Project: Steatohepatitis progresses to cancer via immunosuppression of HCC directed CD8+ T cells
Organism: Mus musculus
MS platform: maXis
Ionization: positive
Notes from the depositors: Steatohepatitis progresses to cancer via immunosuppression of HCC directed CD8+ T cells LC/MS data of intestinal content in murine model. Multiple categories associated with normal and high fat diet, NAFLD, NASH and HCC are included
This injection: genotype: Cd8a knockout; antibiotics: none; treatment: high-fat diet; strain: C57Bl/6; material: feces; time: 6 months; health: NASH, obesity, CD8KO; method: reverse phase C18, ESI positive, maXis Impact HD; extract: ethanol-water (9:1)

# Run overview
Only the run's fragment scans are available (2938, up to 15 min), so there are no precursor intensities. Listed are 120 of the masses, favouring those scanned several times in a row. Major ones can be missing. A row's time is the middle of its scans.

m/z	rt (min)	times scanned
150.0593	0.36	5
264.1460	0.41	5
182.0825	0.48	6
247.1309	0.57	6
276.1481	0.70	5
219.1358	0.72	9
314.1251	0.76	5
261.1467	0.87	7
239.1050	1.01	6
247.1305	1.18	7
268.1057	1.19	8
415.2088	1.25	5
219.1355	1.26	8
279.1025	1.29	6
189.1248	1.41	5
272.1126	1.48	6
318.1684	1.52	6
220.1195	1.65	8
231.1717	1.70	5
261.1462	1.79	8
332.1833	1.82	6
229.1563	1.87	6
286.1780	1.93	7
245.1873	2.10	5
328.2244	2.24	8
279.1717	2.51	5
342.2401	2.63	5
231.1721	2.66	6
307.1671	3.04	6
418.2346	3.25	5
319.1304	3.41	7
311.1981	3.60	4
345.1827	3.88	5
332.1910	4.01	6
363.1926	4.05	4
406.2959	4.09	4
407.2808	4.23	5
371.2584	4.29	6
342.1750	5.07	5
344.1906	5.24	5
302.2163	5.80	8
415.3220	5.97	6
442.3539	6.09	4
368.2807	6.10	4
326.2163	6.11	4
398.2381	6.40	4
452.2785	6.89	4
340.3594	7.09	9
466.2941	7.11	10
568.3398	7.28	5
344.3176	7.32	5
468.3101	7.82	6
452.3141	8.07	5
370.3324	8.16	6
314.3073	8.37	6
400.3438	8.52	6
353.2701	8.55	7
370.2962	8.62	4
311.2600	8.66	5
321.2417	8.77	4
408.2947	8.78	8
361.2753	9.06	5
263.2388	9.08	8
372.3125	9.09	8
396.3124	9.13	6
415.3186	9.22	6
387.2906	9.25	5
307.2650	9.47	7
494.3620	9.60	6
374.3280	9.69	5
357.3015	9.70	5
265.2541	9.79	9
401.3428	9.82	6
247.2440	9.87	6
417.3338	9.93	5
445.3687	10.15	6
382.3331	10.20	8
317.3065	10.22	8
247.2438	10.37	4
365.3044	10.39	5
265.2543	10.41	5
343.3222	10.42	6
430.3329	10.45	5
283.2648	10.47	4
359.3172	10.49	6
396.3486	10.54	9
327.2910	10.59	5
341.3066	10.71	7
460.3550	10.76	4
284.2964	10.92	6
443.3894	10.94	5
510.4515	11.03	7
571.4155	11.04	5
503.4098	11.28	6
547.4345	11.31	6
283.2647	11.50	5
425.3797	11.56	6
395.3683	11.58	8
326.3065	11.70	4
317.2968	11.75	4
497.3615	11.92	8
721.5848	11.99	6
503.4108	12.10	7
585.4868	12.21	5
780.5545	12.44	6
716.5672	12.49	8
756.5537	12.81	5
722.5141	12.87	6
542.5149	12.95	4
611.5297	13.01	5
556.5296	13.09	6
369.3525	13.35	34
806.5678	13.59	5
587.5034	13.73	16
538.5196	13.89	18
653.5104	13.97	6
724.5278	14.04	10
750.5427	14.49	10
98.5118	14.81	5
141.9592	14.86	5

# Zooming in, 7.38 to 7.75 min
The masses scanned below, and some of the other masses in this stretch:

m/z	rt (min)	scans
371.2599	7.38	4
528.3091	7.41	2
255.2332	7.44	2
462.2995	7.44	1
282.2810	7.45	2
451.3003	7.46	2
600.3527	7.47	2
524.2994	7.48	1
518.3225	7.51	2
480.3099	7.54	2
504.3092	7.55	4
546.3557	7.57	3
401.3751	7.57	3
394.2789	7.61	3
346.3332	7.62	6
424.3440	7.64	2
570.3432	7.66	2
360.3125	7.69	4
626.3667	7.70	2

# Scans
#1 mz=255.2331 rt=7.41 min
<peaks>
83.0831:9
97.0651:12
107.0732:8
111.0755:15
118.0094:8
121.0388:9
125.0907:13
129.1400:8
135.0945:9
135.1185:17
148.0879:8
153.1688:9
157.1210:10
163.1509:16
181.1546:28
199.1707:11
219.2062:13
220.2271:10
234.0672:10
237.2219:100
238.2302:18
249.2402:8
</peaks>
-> Tentatively the lipid FA 16:1 (C16H30O2, [M+H]+).
Assigned peaks: 237.2219 C16H29O+; 199.1707 C12H23O2+; 97.0651 C6H9O+

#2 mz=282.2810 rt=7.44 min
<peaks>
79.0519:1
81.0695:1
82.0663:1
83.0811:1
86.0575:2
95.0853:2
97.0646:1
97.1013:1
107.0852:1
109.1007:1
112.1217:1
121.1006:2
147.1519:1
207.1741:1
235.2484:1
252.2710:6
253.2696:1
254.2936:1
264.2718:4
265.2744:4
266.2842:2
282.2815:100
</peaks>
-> Ion formula C18H36NO+; adduct and structure open.

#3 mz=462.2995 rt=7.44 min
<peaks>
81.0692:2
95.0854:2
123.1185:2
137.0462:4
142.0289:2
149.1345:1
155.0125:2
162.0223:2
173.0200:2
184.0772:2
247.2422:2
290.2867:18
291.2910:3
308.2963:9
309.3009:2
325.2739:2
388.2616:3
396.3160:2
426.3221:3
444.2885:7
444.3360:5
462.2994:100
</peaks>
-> Likely the lipid LPE O-18:3 (C23H44NO6P, [M+H]+).
Assigned peaks: 462.2994 C23H45NO6P+ precursor; 444.2885 C23H43NO5P+; 388.2616 C20H39NO4P+; 325.2739 C20H37O3+; 308.2963 C20H38NO+; 290.2867 C20H36N+; 247.2422 C18H31+; 184.0772 C12H10NO+; 95.0854 C7H11+; 81.0692 C6H9+

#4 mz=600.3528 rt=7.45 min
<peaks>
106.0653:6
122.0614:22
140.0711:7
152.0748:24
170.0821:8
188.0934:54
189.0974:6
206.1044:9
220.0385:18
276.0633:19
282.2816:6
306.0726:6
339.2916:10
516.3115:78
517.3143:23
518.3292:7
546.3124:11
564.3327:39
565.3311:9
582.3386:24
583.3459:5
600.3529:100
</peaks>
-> Losses from the precursor: H2O to 582.3386, 2 H2O to 564.3327. Fragments with one fitting formula: 122.0614 C7H8NO+, 106.0653 C7H8N+.

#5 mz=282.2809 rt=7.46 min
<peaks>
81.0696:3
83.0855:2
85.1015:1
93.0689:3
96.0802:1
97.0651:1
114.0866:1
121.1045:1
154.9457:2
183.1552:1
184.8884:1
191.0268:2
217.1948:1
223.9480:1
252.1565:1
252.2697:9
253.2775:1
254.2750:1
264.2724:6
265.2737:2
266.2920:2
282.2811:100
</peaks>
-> Ion formula C18H36NO+; adduct and structure open.
Assigned peaks: 282.2811 C18H36NO+ precursor; 252.2697 C17H34N+; 97.0651 C6H9O+; 96.0802 C6H10N+; 93.0689 C7H9+; 85.1015 C6H13+; 83.0855 C6H11+; 81.0696 C6H9+

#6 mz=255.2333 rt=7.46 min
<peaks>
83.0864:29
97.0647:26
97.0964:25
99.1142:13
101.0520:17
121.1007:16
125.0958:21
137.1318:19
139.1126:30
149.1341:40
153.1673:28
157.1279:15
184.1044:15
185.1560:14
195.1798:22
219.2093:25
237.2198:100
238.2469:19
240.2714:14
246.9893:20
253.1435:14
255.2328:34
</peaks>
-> Ion formula C16H31O2+; adduct and structure open. Some main peaks are unassigned, so the spectrum may be mixed.

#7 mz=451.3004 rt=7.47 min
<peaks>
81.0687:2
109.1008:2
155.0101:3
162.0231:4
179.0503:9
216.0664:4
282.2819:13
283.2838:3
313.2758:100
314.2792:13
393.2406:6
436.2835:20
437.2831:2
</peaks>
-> Ion formula probably C22H45NO6P+. What was isolated is the M+1 isotope of that ion.

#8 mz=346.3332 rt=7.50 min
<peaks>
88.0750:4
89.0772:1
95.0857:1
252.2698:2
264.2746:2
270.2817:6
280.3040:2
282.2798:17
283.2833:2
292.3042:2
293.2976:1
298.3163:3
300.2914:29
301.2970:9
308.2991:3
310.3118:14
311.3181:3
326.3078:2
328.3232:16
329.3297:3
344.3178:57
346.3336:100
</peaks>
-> Ion C20H44NO3+, likely [M+H]+ of C20H43NO3; structure open.
Assigned peaks: 346.3336 C20H44NO3+ precursor; 328.3232 C20H42NO2+; 310.3118 C20H40NO+; 300.2914 C18H38NO2+; 282.2798 C18H36NO+; 270.2817 C17H36NO+; 88.0750 C4H10NO+

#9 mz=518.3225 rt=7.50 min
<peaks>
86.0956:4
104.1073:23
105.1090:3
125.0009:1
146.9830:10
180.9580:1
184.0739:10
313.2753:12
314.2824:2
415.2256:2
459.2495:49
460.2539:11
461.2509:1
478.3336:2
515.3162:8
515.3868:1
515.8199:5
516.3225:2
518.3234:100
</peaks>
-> Level 3: C24H50NO7P | [M+Na]+ | LPC 16:0 or isomer. The spectrum gives chain length, not branching or attachment site.
Assigned peaks: 518.3234 C24H50NNaO7P+ precursor; 459.2495 C21H41NaO7P+; 313.2753 C19H37O3+; 146.9830 C2H5NaO4P+; 104.1073 C5H14NO+; 86.0956 C5H12N+

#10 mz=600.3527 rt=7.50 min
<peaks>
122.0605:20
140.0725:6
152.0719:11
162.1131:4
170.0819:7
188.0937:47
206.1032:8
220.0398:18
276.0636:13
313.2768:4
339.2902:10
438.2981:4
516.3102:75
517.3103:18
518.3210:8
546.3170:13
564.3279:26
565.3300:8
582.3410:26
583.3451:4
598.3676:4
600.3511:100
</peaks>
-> Candidate ion formulas, none certain: C29H50N3O10+, score 0.12. Losses from the precursor: H2O to 582.3410, 2 H2O to 564.3279. Fragments with one fitting formula: 152.0719 C8H10NO2+.

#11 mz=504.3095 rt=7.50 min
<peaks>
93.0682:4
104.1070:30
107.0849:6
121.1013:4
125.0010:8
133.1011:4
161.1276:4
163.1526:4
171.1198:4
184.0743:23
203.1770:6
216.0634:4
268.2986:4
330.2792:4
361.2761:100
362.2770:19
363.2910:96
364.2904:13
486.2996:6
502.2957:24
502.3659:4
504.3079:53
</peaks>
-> Ion formula C25H47NO7P+; adduct and structure open. Class: Glycerophospholipids.
Assigned peaks: 504.3079 C25H47NO7P+ precursor; 486.2996 C25H45NO6P+; 363.2910 C23H39O3+; 361.2761 C23H37O3+; 330.2792 C22H36NO+; 216.0634 C5H15NO6P+; 184.0743 C5H15NO4P+; 125.0010 C2H6O4P+; 121.1013 C9H13+; 107.0849 C8H11+; 104.1070 C5H14NO+

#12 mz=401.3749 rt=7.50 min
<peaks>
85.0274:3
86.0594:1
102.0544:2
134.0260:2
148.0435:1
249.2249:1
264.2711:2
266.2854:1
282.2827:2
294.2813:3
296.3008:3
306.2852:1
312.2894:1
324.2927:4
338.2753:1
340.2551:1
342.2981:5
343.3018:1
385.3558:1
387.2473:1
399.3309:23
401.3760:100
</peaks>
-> Fragments with one fitting formula: 102.0544 C4H8NO2+, 86.0594 C4H8NO+.

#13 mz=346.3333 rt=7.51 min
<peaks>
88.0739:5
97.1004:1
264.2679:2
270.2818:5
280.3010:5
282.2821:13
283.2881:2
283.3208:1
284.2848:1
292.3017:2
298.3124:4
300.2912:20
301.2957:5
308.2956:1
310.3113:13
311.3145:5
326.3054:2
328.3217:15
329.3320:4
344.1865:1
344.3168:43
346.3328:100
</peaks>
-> Ion C20H44NO3+, likely [M+H]+ of C20H43NO3; structure open.

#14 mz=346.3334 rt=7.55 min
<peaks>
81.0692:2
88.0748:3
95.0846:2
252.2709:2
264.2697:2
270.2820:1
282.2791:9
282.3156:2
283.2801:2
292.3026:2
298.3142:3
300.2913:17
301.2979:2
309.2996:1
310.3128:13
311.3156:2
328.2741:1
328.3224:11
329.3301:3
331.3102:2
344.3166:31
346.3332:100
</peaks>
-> Ion C20H44NO3+, likely [M+H]+ of C20H43NO3; structure open.
Assigned peaks: 346.3332 C20H44NO3+ precursor; 328.3224 C20H42NO2+; 310.3128 C20H40NO+; 300.2913 C18H38NO2+; 292.3026 C20H38N+; 282.3156 C19H40N+; 282.2791 C18H36NO+; 264.2697 C18H34N+; 252.2709 C17H34N+; 95.0846 C7H11+; 88.0748 C4H10NO+; 81.0692 C6H9+

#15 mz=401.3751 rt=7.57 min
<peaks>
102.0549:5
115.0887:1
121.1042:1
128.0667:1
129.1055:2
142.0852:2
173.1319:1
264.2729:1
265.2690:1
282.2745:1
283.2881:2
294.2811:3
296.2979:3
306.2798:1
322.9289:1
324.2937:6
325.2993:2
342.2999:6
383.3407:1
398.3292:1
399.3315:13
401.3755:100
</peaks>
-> Losses from the precursor: C3H9N to 342.2999. Fragments with one fitting formula: 102.0549 C4H8NO2+.

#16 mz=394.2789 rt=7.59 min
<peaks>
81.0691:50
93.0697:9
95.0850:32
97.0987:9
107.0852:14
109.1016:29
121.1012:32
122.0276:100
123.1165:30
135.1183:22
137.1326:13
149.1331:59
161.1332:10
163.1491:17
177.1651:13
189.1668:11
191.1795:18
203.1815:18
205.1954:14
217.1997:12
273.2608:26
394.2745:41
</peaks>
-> Tentatively S-geranylgeranyl-cysteine, CC(C)=CCCC(C)=CCCC(C)=CCCC(C)=CCSCC(N)C(=O)O (C23H39NO2S, [M+H]+).
Candidates for C23H39NO2S [M+H]+, with the chance of each: S-geranylgeranyl-cysteine, CC(C)=CCCC(C)=CCCC(C)=CCCC(C)=CCSCC(N)C(=O)O: 0.57; CC(C)=CCCC(C)=CCC(C=C(C)CCC=C(C)C)SCC(N)C(=O)O: 0.06; CC(C)=CCCC(C)=CCCC(C)=CCCC(C)=CCNC(CS)C(=O)O: 0.05; CC(C)=CCCC(C)=CCCC(C)=CCCC(C)=CCOC(=O)C(N)CS: 0.03; not listed: 0.29
Assigned peaks: 394.2745 C23H40NO2S+ precursor; 273.2608 C17H37S+; 217.1997 C13H29S+; 205.1954 C15H25+; 191.1795 C14H23+; 189.1668 C11H25S+; 177.1651 C13H21+; 163.1491 C12H19+; 161.1332 C12H17+; 149.1331 C11H17+; 137.1326 C10H17+; 135.1183 C10H15+; 123.1165 C9H15+; 122.0276 C3H8NO2S+; 121.1012 C9H13+; 109.1016 C8H13+; 107.0852 C8H11+; 95.0850 C7H11+; 93.0697 C7H9+; 81.0691 C6H9+

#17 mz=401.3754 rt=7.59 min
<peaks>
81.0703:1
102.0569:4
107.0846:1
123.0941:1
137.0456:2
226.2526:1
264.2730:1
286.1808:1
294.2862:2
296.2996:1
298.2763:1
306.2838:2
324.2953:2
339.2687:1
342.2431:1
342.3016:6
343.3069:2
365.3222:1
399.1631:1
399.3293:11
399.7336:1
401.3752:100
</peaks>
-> Losses from the precursor: C3H9N to 342.3016. Fragments with one fitting formula: 81.0703 C6H9+.

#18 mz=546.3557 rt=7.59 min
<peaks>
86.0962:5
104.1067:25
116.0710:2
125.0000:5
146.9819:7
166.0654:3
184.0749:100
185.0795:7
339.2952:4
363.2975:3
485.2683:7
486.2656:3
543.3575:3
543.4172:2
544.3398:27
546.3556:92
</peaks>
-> Likely the lipid LPC 20:3 (C28H52NO7P, [M+H]+).
Assigned peaks: 546.3556 C28H53NO7P+ precursor; 125.0000 C2H6O4P+; 104.1067 C5H14NO+; 86.0962 C5H12N+

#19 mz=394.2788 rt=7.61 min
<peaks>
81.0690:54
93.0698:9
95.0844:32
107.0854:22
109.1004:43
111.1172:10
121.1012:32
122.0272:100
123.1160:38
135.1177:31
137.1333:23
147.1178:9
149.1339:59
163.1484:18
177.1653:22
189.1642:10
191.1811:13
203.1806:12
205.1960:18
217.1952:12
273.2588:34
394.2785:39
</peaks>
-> Tentatively S-geranylgeranyl-cysteine, CC(C)=CCCC(C)=CCCC(C)=CCCC(C)=CCSCC(N)C(=O)O (C23H39NO2S, [M+H]+). Class: Prenol lipids.
Candidates for C23H39NO2S [M+H]+, with the chance of each: S-geranylgeranyl-cysteine, CC(C)=CCCC(C)=CCCC(C)=CCCC(C)=CCSCC(N)C(=O)O: 0.57; CC(C)=CCCC(C)=CCC(C=C(C)CCC=C(C)C)SCC(N)C(=O)O: 0.06; CC(C)=CCCC(C)=CCCC(C)=CCCC(C)=CCNC(CS)C(=O)O: 0.05; CC(C)=CCCC(C)=CCCC(C)=CCCC(C)=CCOC(=O)C(N)CS: 0.03; not listed: 0.29
Assigned peaks: 394.2785 C23H40NO2S+ precursor; 273.2588 C20H33+; 217.1952 C16H25+; 205.1960 C15H25+; 203.1806 C15H23+; 191.1811 C14H23+; 189.1642 C14H21+; 177.1653 C13H21+; 163.1484 C12H19+; 149.1339 C11H17+; 147.1178 C11H15+; 137.1333 C10H17+; 135.1177 C10H15+; 123.1160 C9H15+; 122.0272 C3H8NO2S+; 121.1012 C9H13+; 111.1172 C8H15+; 109.1004 C8H13+; 107.0854 C8H11+; 93.0698 C7H9+; 81.0690 C6H9+

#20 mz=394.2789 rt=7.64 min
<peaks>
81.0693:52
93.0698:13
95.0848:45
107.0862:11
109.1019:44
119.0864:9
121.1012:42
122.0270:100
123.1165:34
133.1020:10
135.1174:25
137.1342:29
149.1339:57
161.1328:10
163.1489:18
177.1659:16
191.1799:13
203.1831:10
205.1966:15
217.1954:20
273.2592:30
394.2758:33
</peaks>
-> Tentatively S-geranylgeranyl-cysteine, CC(C)=CCCC(C)=CCCC(C)=CCCC(C)=CCSCC(N)C(=O)O (C23H39NO2S, [M+H]+). Class: Prenol lipids.
Candidates for C23H39NO2S [M+H]+, with the chance of each: S-geranylgeranyl-cysteine, CC(C)=CCCC(C)=CCCC(C)=CCCC(C)=CCSCC(N)C(=O)O: 0.57; CC(C)=CCCC(C)=CCC(C=C(C)CCC=C(C)C)SCC(N)C(=O)O: 0.06; CC(C)=CCCC(C)=CCCC(C)=CCCC(C)=CCNC(CS)C(=O)O: 0.05; CC(C)=CCCC(C)=CCCC(C)=CCCC(C)=CCOC(=O)C(N)CS: 0.03; not listed: 0.29
Assigned peaks: 394.2758 C23H40NO2S+ precursor; 273.2592 C20H33+; 217.1954 C16H25+; 205.1966 C15H25+; 203.1831 C12H27S+; 191.1799 C14H23+; 163.1489 C12H19+; 161.1328 C12H17+; 149.1339 C11H17+; 135.1174 C10H15+; 133.1020 C10H13+; 123.1165 C9H15+; 122.0270 C3H8NO2S+; 121.1012 C9H13+; 119.0864 C9H11+; 109.1019 C8H13+; 107.0862 C8H11+; 95.0848 C7H11+; 93.0698 C7H9+; 81.0693 C6H9+

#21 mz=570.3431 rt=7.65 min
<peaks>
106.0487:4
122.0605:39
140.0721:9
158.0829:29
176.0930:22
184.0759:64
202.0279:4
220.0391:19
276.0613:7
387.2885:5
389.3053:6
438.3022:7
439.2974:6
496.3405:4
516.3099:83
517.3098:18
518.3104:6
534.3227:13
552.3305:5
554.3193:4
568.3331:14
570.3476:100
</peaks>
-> Losses from the precursor: 2 H2O to 534.3227, 3 H2O to 516.3099. Fragments with one fitting formula: 140.0721 C7H10NO2+.

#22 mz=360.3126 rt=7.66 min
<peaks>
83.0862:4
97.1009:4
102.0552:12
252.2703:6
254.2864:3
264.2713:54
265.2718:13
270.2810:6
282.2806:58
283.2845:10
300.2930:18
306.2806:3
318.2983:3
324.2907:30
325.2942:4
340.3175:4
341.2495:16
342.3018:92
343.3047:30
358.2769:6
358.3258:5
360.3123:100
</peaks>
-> Ion formula C20H42NO4+; adduct and structure open. A better scan would help confirm this.
Assigned peaks: 360.3123 C20H42NO4+ precursor; 342.3018 C20H40NO3+; 324.2907 C20H38NO2+; 282.2806 C18H36NO+; 270.2810 C17H36NO+; 252.2703 C17H34N+; 102.0552 C4H8NO2+; 97.1009 C7H13+; 83.0862 C6H11+

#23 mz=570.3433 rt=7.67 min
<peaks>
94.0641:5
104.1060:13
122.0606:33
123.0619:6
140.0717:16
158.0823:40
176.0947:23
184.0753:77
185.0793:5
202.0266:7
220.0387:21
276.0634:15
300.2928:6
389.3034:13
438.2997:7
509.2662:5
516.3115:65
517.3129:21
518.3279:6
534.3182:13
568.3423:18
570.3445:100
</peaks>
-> Losses from the precursor: 3 H2O to 516.3115. Fragments with one fitting formula: 158.0823 C7H12NO3+, 140.0717 C7H10NO2+, 104.1060 C5H14NO+.

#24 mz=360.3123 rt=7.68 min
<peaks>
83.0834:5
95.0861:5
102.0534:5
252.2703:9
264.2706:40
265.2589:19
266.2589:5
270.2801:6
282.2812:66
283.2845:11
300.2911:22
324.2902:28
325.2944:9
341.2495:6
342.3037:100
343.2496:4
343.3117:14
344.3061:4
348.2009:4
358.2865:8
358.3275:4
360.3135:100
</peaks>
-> Ion formula C20H42NO4+; adduct and structure open. A better scan would help confirm this.
Assigned peaks: 360.3135 C20H42NO4+ precursor; 324.2902 C20H38NO2+; 300.2911 C18H38NO2+; 282.2812 C18H36NO+; 270.2801 C17H36NO+; 264.2706 C18H34N+; 252.2703 C17H34N+; 95.0861 C7H11+

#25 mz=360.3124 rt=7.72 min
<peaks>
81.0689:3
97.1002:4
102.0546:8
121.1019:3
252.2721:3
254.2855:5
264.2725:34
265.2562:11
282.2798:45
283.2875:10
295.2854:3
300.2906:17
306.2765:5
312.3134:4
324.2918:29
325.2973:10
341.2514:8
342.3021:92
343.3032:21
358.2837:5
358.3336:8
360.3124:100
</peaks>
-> Tentatively the lipid Cer 20:0;O3 (C20H41NO4, [M+H]+).
Assigned peaks: 360.3124 C20H42NO4+ precursor; 342.3021 C20H40NO3+; 324.2918 C20H38NO2+; 300.2906 C18H38NO2+; 282.2798 C18H36NO+; 254.2855 C17H36N+; 102.0546 C4H8NO2+

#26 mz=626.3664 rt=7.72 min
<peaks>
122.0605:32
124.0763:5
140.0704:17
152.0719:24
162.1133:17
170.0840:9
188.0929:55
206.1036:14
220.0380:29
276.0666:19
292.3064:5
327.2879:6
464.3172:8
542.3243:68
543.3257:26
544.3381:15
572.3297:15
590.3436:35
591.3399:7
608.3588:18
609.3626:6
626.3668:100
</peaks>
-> Losses from the precursor: 2 H2O to 590.3436. Fragments with one fitting formula: 152.0719 C8H10NO2+.

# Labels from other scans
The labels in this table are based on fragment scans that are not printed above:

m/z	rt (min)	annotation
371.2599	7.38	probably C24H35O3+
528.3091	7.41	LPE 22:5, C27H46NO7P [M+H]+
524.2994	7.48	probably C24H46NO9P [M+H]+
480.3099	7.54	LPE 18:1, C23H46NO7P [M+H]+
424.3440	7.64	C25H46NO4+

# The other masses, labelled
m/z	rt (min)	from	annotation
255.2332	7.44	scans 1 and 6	tentatively FA 16:1, C16H30O2 [M+H]+
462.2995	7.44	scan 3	likely LPE O-18:3, C23H44NO6P [M+H]+
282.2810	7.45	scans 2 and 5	probably C18H36NO+
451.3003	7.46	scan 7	perhaps an isotope peak of C22H45NO6P+
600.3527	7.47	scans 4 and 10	unknown
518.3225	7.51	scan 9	tentatively LPC 16:0 or an isomer, C24H50NO7P [M+Na]+
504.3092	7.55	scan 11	C25H47NO7P+
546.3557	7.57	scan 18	likely LPC 20:3, C28H52NO7P [M+H]+
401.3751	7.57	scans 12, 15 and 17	unknown
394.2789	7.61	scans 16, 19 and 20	tentatively S-geranylgeranyl-cysteine, C23H39NO2S [M+H]+
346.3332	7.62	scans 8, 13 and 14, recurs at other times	probably C20H43NO3 [M+H]+ (perhaps background, or a peak's tail)
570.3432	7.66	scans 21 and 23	unknown
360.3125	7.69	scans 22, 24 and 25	tentatively Cer 20:0;O3, C20H41NO4 [M+H]+
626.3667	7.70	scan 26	unknown